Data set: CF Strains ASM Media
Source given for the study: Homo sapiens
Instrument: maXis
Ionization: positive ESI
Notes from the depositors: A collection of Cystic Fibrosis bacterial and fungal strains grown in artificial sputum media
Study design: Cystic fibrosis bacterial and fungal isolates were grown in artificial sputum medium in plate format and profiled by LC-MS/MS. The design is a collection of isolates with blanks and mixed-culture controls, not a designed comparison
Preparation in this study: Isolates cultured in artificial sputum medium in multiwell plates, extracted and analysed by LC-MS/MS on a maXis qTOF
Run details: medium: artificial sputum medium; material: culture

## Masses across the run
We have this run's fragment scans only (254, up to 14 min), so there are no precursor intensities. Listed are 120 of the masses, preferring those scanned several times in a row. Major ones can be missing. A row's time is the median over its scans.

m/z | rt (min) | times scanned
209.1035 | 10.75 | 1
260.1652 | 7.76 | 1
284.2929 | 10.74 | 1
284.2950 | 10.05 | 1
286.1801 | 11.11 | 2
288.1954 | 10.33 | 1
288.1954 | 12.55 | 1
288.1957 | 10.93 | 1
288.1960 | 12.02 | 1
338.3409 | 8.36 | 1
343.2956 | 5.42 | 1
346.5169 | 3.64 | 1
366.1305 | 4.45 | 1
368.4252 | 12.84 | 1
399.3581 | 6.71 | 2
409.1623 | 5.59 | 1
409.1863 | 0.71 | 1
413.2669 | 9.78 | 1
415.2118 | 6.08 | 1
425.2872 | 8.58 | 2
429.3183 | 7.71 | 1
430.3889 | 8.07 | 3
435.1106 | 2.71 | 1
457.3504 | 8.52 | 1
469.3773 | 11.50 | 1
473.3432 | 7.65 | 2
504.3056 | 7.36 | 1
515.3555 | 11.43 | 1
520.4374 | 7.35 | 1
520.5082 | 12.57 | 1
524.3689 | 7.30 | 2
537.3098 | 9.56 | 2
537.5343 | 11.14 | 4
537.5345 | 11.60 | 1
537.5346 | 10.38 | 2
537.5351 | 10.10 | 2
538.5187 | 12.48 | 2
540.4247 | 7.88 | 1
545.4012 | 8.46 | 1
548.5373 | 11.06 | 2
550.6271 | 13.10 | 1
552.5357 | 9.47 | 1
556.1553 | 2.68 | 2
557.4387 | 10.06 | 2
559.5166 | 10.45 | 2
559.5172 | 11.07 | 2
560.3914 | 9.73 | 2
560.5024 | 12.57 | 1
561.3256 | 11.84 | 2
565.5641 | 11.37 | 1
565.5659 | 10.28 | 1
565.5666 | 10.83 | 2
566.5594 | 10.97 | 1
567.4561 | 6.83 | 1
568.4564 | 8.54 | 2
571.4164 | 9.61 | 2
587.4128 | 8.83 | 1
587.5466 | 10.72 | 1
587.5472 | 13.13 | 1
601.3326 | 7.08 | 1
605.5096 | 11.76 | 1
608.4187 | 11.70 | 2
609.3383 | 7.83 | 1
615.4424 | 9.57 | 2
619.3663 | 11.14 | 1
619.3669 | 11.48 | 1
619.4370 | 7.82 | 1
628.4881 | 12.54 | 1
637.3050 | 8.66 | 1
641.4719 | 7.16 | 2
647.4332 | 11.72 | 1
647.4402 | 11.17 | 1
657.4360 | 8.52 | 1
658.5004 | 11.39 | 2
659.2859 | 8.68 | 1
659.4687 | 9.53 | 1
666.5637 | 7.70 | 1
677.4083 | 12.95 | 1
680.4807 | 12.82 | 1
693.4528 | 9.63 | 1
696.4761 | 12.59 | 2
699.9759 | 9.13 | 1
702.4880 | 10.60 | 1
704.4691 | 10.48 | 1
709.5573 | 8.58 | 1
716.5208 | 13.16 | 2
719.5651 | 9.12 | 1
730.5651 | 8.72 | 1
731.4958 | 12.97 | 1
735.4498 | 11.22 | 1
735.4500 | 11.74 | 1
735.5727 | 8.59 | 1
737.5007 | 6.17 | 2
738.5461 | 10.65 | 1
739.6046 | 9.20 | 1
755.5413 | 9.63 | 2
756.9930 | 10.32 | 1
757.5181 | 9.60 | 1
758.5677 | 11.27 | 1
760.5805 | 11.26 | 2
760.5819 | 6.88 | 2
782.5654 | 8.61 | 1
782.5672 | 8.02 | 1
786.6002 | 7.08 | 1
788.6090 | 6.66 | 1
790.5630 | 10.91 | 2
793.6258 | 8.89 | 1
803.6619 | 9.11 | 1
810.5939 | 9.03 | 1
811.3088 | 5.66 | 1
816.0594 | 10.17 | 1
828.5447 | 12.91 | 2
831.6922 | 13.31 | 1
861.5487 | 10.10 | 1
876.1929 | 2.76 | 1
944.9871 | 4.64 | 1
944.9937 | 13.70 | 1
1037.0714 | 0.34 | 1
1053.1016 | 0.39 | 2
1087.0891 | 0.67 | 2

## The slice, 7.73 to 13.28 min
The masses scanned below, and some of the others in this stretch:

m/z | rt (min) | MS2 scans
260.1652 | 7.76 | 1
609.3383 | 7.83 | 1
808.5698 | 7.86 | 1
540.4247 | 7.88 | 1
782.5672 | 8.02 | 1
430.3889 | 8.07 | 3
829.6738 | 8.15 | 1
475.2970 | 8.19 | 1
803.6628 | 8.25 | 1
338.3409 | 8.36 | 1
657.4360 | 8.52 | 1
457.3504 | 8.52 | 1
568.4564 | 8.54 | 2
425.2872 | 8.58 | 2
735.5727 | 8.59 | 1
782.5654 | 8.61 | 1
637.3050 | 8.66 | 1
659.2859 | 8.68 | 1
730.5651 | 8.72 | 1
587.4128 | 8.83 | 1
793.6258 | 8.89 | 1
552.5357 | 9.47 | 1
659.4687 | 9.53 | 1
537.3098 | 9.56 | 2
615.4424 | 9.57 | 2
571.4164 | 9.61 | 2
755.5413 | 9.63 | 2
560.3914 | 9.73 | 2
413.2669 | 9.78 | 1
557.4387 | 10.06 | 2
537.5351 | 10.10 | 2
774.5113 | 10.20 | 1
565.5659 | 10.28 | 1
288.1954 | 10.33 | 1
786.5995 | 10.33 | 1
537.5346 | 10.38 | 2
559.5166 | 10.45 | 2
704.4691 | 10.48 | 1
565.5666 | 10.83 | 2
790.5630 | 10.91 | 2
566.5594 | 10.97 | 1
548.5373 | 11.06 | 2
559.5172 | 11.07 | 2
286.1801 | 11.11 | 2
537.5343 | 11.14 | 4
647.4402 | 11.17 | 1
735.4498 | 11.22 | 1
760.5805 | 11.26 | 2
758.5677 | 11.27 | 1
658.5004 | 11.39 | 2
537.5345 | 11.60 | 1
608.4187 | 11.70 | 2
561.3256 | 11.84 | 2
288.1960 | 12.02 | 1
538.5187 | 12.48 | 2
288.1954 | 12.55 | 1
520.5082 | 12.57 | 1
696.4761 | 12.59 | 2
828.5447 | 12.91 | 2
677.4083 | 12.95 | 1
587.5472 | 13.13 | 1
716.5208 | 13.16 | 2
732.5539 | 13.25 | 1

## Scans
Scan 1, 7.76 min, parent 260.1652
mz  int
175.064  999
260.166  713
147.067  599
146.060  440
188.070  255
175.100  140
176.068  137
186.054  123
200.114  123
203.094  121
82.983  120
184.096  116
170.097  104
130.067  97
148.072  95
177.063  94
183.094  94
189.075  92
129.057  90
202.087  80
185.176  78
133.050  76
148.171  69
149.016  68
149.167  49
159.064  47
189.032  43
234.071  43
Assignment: Tentative: 2-heptyl-3-hydroxy-4(1H)-Quinolone (C16H21NO2, [M+H]+), CCCCCCCc1[nH]c2ccccc2c(=O)c1O, or a close isomer. Belongs to Organoheterocyclic compounds > Quinolines and derivatives.
Peak formulas, by exact mass:
m/z 146.060 C9H8NO+
m/z 188.070 C11H10NO2+ (C5H12 lost)
m/z 260.166 precursor

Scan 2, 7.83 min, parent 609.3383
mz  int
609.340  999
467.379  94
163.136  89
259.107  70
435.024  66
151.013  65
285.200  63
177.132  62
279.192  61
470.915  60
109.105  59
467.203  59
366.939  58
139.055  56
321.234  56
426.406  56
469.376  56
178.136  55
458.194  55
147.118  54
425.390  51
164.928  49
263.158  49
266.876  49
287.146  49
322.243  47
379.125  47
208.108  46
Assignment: Tentative composition C34H50NaO8+. This ion alone may not settle the call.

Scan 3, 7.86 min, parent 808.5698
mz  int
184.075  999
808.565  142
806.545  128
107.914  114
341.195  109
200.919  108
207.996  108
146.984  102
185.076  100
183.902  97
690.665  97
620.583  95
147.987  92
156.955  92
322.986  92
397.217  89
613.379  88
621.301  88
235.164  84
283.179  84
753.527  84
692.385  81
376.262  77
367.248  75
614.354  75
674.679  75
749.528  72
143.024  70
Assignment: Likely formula C42H82NO11P ([M+H]+, ion C42H83NO11P+). Estimated probability 0.75. Class: Glycerophospholipids.
Peak formulas, by exact mass:
m/z 146.984 C4H4O4P+
m/z 147.987 C3H2NO6+
m/z 341.195 C18H29O6+
m/z 367.248 C21H35O5+
m/z 397.217 C28H29O2+
m/z 749.528 C40H78O10P+ (C2H5NO lost)
m/z 753.527 C39H78O11P+ (C3H5N lost)
m/z 808.565 precursor
Candidates, with the chance of each:
CCCCCCCCCCCCCCCC(=O)OCC(COP(=O)([O-])OCC[N+](C)(C)C)OC(=O)CCCCCCCC1OOC(CCCCCCCC)O1 as [M+H]+, p=0.44
CCCCCCCCCCCCCCCC(=O)OCC(COP(=O)(O)OCC[N+](C)(C)C)OC(=O)CCCCCCCC1OOOC1CCCCCCCC as [M]+, p=0.07
other, p=0.49

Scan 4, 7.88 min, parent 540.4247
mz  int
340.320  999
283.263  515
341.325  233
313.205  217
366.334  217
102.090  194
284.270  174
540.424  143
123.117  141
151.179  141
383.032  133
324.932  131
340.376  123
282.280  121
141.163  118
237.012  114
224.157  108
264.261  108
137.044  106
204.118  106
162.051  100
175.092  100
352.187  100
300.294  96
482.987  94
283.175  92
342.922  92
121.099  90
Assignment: Tentative composition C31H58NO6+. Estimated probability 0.60.
Peak formulas, by exact mass:
m/z 123.117 C9H15+
m/z 137.044 C4H9O5+
m/z 141.163 C10H21+
m/z 282.280 C18H36NO+
m/z 283.263 C18H35O2+
m/z 340.320 C21H42NO2+
m/z 366.334 C23H44NO2+
m/z 540.424 precursor

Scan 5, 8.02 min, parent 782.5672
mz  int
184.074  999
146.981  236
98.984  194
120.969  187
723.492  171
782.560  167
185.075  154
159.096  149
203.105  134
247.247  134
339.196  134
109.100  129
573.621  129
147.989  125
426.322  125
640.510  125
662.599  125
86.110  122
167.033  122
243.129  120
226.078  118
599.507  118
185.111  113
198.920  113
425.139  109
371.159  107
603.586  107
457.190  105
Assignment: Likely the lipid PC 36:4 (C44H80NO8P, [M+H]+). Estimated probability 0.75.
Peak formulas, by exact mass:
m/z 98.984 H4O4P+
m/z 109.100 C8H13+
m/z 120.969 C2H2O4P+
m/z 167.033 C8H7O4+
m/z 184.074 C5H15NO4P+
m/z 203.105 C13H15O2+
m/z 426.322 C24H44NO5+
m/z 723.492 C41H72O8P+ (C3H9N lost)

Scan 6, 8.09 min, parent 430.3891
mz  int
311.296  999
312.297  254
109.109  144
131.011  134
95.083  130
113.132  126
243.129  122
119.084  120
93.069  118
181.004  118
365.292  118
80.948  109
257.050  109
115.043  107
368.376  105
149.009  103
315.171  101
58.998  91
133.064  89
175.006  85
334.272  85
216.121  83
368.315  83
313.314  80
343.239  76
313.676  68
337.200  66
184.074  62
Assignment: Tentative composition C25H52NO4+.

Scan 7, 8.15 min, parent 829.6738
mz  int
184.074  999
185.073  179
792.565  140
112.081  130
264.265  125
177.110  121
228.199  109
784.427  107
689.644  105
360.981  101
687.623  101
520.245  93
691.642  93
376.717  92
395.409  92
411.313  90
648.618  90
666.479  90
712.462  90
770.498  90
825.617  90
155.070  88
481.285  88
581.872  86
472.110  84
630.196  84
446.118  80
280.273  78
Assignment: Tentative composition C47H94N2O7P+. A better scan would help confirm this. Estimated probability 0.76.
Peak formulas, by exact mass:
m/z 155.070 C8H11O3+
m/z 184.074 C5H15NO4P+

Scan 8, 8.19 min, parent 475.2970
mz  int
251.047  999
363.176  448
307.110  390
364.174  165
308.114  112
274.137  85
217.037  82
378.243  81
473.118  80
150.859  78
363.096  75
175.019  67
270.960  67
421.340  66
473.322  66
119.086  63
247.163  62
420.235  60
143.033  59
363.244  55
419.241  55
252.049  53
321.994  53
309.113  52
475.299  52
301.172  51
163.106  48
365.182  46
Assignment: Tentative composition C28H44O4P+. A better scan would help confirm this. Estimated probability 0.87.
Peak formulas, by exact mass:
m/z 119.086 C9H11+
m/z 251.047 C12H12O4P+
m/z 307.110 C16H20O4P+
m/z 475.299 precursor
Candidates for C28H43O4P [M+H]+, with the chance of each:
CC(C)(C)CC(C)(C)c1ccc(OP(=O)(O)Oc2ccc(C(C)(C)CC(C)(C)C)cc2)cc1, p=0.24
bis(4-tert-butylphenyl) 2-ethylhexyl phosphate, CCCCC(CC)COP(=O)(Oc1ccc(C(C)(C)C)cc1)Oc1ccc(C(C)(C)C)cc1, p=0.14
bis(4-octylphenyl) hydrogen phosphate, CCCCCCCCc1ccc(OP(=O)(O)Oc2ccc(CCCCCCCC)cc2)cc1, p=0.06
bis(2,4-ditert-butylphenyl) hydrogen phosphate, CC(C)(C)c1ccc(OP(=O)(O)Oc2ccc(C(C)(C)C)cc2C(C)(C)C)c(C(C)(C)C)c1, p=0.04
bis[4-(2-methylheptan-2-yl)phenyl] hydrogen phosphate, CCCCCC(C)(C)c1ccc(OP(=O)(O)Oc2ccc(C(C)(C)CCCCC)cc2)cc1, p=0.03
other, p=0.49

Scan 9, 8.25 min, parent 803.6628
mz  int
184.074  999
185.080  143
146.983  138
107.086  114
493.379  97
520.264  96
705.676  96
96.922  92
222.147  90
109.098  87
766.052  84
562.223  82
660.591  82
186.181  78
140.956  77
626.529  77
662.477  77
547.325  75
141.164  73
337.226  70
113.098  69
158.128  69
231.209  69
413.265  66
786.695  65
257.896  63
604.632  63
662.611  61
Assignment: Tentative composition C45H92N2O7P+.
Peak formulas, by exact mass:
m/z 107.086 C8H11+
m/z 141.164 C10H21+
m/z 222.147 C13H20NO2+
m/z 231.209 C17H27+
m/z 493.379 C25H54N2O5P+
m/z 626.529 C37H73NO4P+
m/z 660.591 C42H78NO4+
m/z 662.611 C42H80NO4+

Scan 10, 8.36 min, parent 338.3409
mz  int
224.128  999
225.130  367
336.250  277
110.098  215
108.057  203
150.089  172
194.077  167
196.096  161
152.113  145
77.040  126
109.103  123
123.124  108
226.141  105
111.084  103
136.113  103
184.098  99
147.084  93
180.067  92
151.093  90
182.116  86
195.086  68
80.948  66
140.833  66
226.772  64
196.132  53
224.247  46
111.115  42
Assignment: Fragments with one fitting formula: 136.113 C9H14N+, 77.040 C6H5+.

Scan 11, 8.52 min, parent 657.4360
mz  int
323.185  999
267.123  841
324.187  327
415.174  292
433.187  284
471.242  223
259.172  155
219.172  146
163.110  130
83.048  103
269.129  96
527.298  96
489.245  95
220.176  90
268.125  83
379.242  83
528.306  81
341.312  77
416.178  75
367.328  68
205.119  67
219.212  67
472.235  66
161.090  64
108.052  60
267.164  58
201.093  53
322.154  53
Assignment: Tentatively CC(C)(C)c1cc(CCC(=O)OCC(CO)(CO)COC(=O)CCc2cc(C(C)(C)C)c(O)c(C(C)(C)C)c2)cc(C(C)(C)C)c1O (C39H60O8, [M+H]+). Estimated probability 0.61. Class: Benzene and substituted derivatives.
Peak formulas, by exact mass:
m/z 83.048 C5H7O+
m/z 219.212 C16H27+
m/z 267.123 C14H19O5+
m/z 323.185 C18H27O5+
m/z 415.174 C23H27O7+
m/z 433.187 C23H29O8+
m/z 489.245 C27H37O8+
m/z 527.298 C31H43O7+
Candidates for C39H60O8 [M+H]+, with the chance of each:
CC(C)(C)c1cc(CCC(=O)OCC(CO)(CO)COC(=O)CCc2cc(C(C)(C)C)c(O)c(C(C)(C)C)c2)cc(C(C)(C)C)c1O, p=0.61
CC(C)(C)c1cc(CCC(=O)OCC(C)(COC(=O)CCc2cc(C(C)(C)C)c(O)c(C(C)(C)C)c2)C(O)O)cc(C(C)(C)C)c1O, p=0.07
other, p=0.32

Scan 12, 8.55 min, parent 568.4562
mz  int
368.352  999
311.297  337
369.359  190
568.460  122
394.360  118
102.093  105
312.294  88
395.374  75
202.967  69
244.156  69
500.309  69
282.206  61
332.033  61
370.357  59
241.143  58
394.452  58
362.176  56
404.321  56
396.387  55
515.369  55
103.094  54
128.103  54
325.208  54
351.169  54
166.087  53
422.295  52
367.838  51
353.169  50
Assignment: Tentative composition C33H62NO6+. A better scan would help confirm this. Estimated probability 0.79.
Peak formulas, by exact mass:
m/z 102.093 C5H12NO+
m/z 166.087 C9H12NO2+
m/z 241.143 C13H21O4+
m/z 244.156 C12H22NO4+
m/z 282.206 C16H28NO3+
m/z 311.297 C20H39O2+
m/z 368.352 C23H46NO2+
m/z 568.460 precursor

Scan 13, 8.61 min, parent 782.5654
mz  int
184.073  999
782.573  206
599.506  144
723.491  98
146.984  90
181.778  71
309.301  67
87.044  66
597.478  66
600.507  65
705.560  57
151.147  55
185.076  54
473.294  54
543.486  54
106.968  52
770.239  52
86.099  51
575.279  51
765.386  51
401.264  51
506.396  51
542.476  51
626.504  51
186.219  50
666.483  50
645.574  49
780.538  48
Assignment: Tentative composition C42H82NNaO8P+. Estimated probability 0.73. Class: Glycerophospholipids.
Peak formulas, by exact mass:
m/z 87.044 C4H7O2+
m/z 146.984 C4H4O4P+
m/z 506.396 C27H57NO5P+
m/z 542.476 C32H64NO5+
m/z 666.483 C36H70NNaO6P+
m/z 723.491 C39H73NaO8P+ (C3H9N lost)
m/z 782.573 precursor

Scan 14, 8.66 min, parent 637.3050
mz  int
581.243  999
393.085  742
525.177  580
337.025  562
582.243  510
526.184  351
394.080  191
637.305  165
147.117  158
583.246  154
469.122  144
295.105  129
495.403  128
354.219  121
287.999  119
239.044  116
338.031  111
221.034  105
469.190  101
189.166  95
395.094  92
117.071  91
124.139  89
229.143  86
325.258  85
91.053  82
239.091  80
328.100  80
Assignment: Tentative composition C23H46N6NaO13+. Estimated probability 0.69.
Peak formulas, by exact mass:
m/z 91.053 C7H7+
m/z 117.071 C9H9+
m/z 147.117 C11H15+
m/z 354.219 C21H28N3O2+
m/z 394.080 C9H17N5NaO11+
m/z 525.177 C15H30N6NaO13+
m/z 581.243 C19H38N6NaO13+ (C4H8 lost)
m/z 637.305 precursor

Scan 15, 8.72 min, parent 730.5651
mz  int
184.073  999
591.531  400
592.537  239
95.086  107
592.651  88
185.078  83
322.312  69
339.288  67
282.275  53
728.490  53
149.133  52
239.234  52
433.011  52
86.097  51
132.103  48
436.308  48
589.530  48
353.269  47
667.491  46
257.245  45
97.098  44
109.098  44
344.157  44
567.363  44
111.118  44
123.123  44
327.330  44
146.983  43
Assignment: Fragments with one fitting formula: 149.133 C11H17+, 95.086 C7H11+, 86.097 C5H12N+.

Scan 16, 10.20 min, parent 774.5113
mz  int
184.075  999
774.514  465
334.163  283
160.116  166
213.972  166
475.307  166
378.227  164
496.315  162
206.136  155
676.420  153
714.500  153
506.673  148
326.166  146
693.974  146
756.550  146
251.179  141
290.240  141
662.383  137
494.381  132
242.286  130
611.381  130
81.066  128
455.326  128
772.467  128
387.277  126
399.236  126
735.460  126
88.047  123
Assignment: Level 3: PC 36:8 | C44H72NO8P | [M+H]+.
Peak formulas, by exact mass:
m/z 242.286 C16H36N+
m/z 378.227 C21H32NO5+
m/z 455.326 C26H48O4P+
m/z 662.383 C36H57NO8P+
m/z 774.514 precursor

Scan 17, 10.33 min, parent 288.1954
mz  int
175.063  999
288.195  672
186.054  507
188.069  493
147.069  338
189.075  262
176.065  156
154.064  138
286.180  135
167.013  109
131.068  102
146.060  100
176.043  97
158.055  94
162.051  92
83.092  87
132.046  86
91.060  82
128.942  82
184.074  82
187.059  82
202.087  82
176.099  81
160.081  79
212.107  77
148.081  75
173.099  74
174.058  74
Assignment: Composition C18H26NO2+; not identified further. Estimated probability 0.97. Class: Quinolines and derivatives.
Peak formulas, by exact mass:
m/z 132.046 C8H6NO+
m/z 146.060 C9H8NO+
m/z 154.064 C11H8N+
m/z 188.069 C11H10NO2+
m/z 202.087 C12H12NO2+ (C6H14 lost)
m/z 288.195 precursor

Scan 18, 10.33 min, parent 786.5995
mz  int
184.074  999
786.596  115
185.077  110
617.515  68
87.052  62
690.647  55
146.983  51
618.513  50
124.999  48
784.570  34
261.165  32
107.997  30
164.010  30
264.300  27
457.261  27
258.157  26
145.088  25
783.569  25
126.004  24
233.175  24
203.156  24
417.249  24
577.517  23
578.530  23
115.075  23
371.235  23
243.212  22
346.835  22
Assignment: Composition C44H85NO8P+; not identified further. Estimated probability 0.99. Class: Glycerophospholipids.
Peak formulas, by exact mass:
m/z 124.999 C2H6O4P+
m/z 184.074 C5H15NO4P+
m/z 617.515 C39H69O5+
m/z 618.513 C38H68NO5+
m/z 786.596 precursor

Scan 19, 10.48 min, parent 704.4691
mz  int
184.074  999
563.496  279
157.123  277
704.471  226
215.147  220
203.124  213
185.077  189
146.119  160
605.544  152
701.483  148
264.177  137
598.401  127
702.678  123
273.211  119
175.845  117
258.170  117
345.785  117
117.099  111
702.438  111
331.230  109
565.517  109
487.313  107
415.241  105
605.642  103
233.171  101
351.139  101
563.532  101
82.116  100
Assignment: Level 3: PC O-32:8 | C40H66NO7P | [M+H]+. Sum composition; the individual chains are not resolved.
Peak formulas, by exact mass:
m/z 146.119 C7H16NO2+
m/z 157.123 C9H17O2+
m/z 184.074 C5H15NO4P+
m/z 258.170 C13H24NO4+
m/z 351.139 C25H19O2+
m/z 415.241 C25H36O3P+
m/z 598.401 C36H57NO4P+
m/z 704.471 precursor

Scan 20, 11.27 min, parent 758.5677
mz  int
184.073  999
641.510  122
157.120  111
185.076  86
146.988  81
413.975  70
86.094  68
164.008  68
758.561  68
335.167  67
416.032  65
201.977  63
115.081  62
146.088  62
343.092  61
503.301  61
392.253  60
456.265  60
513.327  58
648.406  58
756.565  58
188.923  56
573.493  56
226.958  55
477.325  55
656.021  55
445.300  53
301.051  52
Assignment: Lipid: PC 34:2 (C42H80NO8P, [M+H]+). Only the total of carbons and double bonds is known.
Peak formulas, by exact mass:
m/z 184.073 C5H15NO4P+
m/z 343.092 C15H20O7P+
m/z 758.561 precursor

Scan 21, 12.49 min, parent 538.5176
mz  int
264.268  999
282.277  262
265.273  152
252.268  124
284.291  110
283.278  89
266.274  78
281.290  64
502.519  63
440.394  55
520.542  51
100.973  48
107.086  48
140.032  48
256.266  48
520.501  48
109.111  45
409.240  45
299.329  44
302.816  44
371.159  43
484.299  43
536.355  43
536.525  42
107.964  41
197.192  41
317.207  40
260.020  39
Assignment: ceramide; Cer 18:1;O2/16:0; C34H67NO3; [M+H]+. Double-bond positions are not determined.
Peak formulas, by exact mass:
m/z 107.086 C8H11+
m/z 197.192 C13H25O+
m/z 252.268 C17H34N+
m/z 256.266 C16H34NO+
m/z 264.268 C18H34N+
m/z 282.277 C18H36NO+
m/z 299.329 C20H43O+

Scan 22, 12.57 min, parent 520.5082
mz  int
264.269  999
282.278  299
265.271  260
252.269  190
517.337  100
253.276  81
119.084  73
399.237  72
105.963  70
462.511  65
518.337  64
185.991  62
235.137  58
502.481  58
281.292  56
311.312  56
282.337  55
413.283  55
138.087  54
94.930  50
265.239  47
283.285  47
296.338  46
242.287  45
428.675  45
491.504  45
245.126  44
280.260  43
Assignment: The fragments point to ceramide: Cer 18:1;O2/16:0, C34H67NO3, [M+H-H2O]+. Double-bond positions are not determined.
Peak formulas, by exact mass:
m/z 252.269 C17H34N+
m/z 264.269 C18H34N+
m/z 282.278 C18H36NO+

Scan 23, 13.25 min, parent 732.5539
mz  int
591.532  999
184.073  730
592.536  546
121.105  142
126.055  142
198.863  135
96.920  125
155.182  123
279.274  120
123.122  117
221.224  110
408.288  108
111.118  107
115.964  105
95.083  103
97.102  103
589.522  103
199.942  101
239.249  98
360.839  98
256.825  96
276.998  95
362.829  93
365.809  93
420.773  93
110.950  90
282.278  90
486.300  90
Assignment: Composition C40H79NO8P+; not identified further. Estimated probability 0.99. Class: Glycerophospholipids.
Peak formulas, by exact mass:
m/z 97.102 C7H13+
m/z 111.118 C8H15+
m/z 126.055 C6H8NO2+
m/z 184.073 C5H15NO4P+
m/z 282.278 C18H36NO+
m/z 408.288 C20H43NO5P+
m/z 589.522 C38H69O4+
m/z 591.532 C38H71O4+

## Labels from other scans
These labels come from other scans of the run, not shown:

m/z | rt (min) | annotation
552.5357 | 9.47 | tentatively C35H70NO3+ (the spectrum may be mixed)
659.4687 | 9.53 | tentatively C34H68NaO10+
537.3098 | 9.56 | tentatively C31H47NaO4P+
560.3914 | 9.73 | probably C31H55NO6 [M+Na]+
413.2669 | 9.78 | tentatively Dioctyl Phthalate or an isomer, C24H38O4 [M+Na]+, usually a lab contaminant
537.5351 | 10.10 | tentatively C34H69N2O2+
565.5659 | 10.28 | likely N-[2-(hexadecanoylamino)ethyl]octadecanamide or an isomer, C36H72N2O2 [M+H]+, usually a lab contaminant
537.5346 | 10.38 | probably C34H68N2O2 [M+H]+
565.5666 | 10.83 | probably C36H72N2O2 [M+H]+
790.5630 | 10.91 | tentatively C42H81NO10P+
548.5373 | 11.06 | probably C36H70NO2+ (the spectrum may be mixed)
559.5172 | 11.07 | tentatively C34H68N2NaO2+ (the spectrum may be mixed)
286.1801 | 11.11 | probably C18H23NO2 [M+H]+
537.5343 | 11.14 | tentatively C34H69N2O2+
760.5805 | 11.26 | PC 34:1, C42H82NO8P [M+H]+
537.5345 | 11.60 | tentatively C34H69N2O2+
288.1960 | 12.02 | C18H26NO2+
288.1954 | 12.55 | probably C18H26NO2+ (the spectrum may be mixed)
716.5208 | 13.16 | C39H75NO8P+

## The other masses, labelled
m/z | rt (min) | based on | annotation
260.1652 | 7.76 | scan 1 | tentatively 2-heptyl-3-hydroxy-4(1H)-Quinolone or an isomer, C16H21NO2 [M+H]+
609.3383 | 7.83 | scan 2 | tentatively C34H50NaO8+
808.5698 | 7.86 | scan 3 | probably C42H82NO11P [M+H]+
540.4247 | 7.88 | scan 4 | tentatively C31H58NO6+
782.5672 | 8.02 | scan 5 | likely PC 36:4, C44H80NO8P [M+H]+
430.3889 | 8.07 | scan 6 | tentatively C25H52NO4+
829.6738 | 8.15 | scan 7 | tentatively C47H94N2O7P+
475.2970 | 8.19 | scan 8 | tentatively C28H44O4P+
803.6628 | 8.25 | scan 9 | tentatively C45H92N2O7P+
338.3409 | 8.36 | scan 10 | not assigned
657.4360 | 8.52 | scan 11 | tentatively CC(C)(C)c1cc(CCC(=O)OCC(CO)(CO)COC(=O)CCc2cc(C(C)(C)C)c(O)c(C(C)(C)C)c2)cc(C(C)(C)C)c1O, C39H60O8 [M+H]+, usually a lab contaminant
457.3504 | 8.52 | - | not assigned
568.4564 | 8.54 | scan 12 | tentatively C33H62NO6+
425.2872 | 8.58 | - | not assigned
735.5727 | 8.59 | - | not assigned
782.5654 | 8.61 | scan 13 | tentatively C42H82NNaO8P+
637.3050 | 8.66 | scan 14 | tentatively C23H46N6NaO13+
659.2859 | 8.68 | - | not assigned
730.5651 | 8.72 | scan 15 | not assigned
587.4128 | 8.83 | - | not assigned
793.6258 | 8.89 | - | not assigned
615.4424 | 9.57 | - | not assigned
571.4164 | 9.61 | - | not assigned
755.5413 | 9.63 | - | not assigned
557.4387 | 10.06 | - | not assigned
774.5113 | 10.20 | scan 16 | PC 36:8, C44H72NO8P [M+H]+
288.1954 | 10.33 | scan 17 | C18H26NO2+
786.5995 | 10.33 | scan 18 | C44H85NO8P+
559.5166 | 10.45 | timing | probably [M+Na]+ of the molecule that gives 537.5346 (C34H68N2O2)
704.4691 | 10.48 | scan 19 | PC O-32:8, C40H66NO7P [M+H]+
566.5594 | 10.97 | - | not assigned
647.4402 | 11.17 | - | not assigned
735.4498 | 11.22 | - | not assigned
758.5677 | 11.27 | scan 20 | PC 34:2, C42H80NO8P [M+H]+
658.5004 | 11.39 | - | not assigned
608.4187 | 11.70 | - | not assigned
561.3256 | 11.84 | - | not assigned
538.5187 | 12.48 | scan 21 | Cer 18:1;O2/16:0, C34H67NO3 [M+H]+
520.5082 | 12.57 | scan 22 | Cer 18:1;O2/16:0, C34H67NO3 [M+H-H2O]+
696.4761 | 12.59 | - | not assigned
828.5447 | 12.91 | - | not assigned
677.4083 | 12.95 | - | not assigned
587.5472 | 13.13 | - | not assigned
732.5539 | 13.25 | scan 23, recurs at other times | C40H79NO8P+ (perhaps background, or a peak's tail)

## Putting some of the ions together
- At 10.38 min, 2 masses probably come from one molecule, C34H68N2O2: 537.5346 [M+H]+ and 559.5166 [M+Na]+.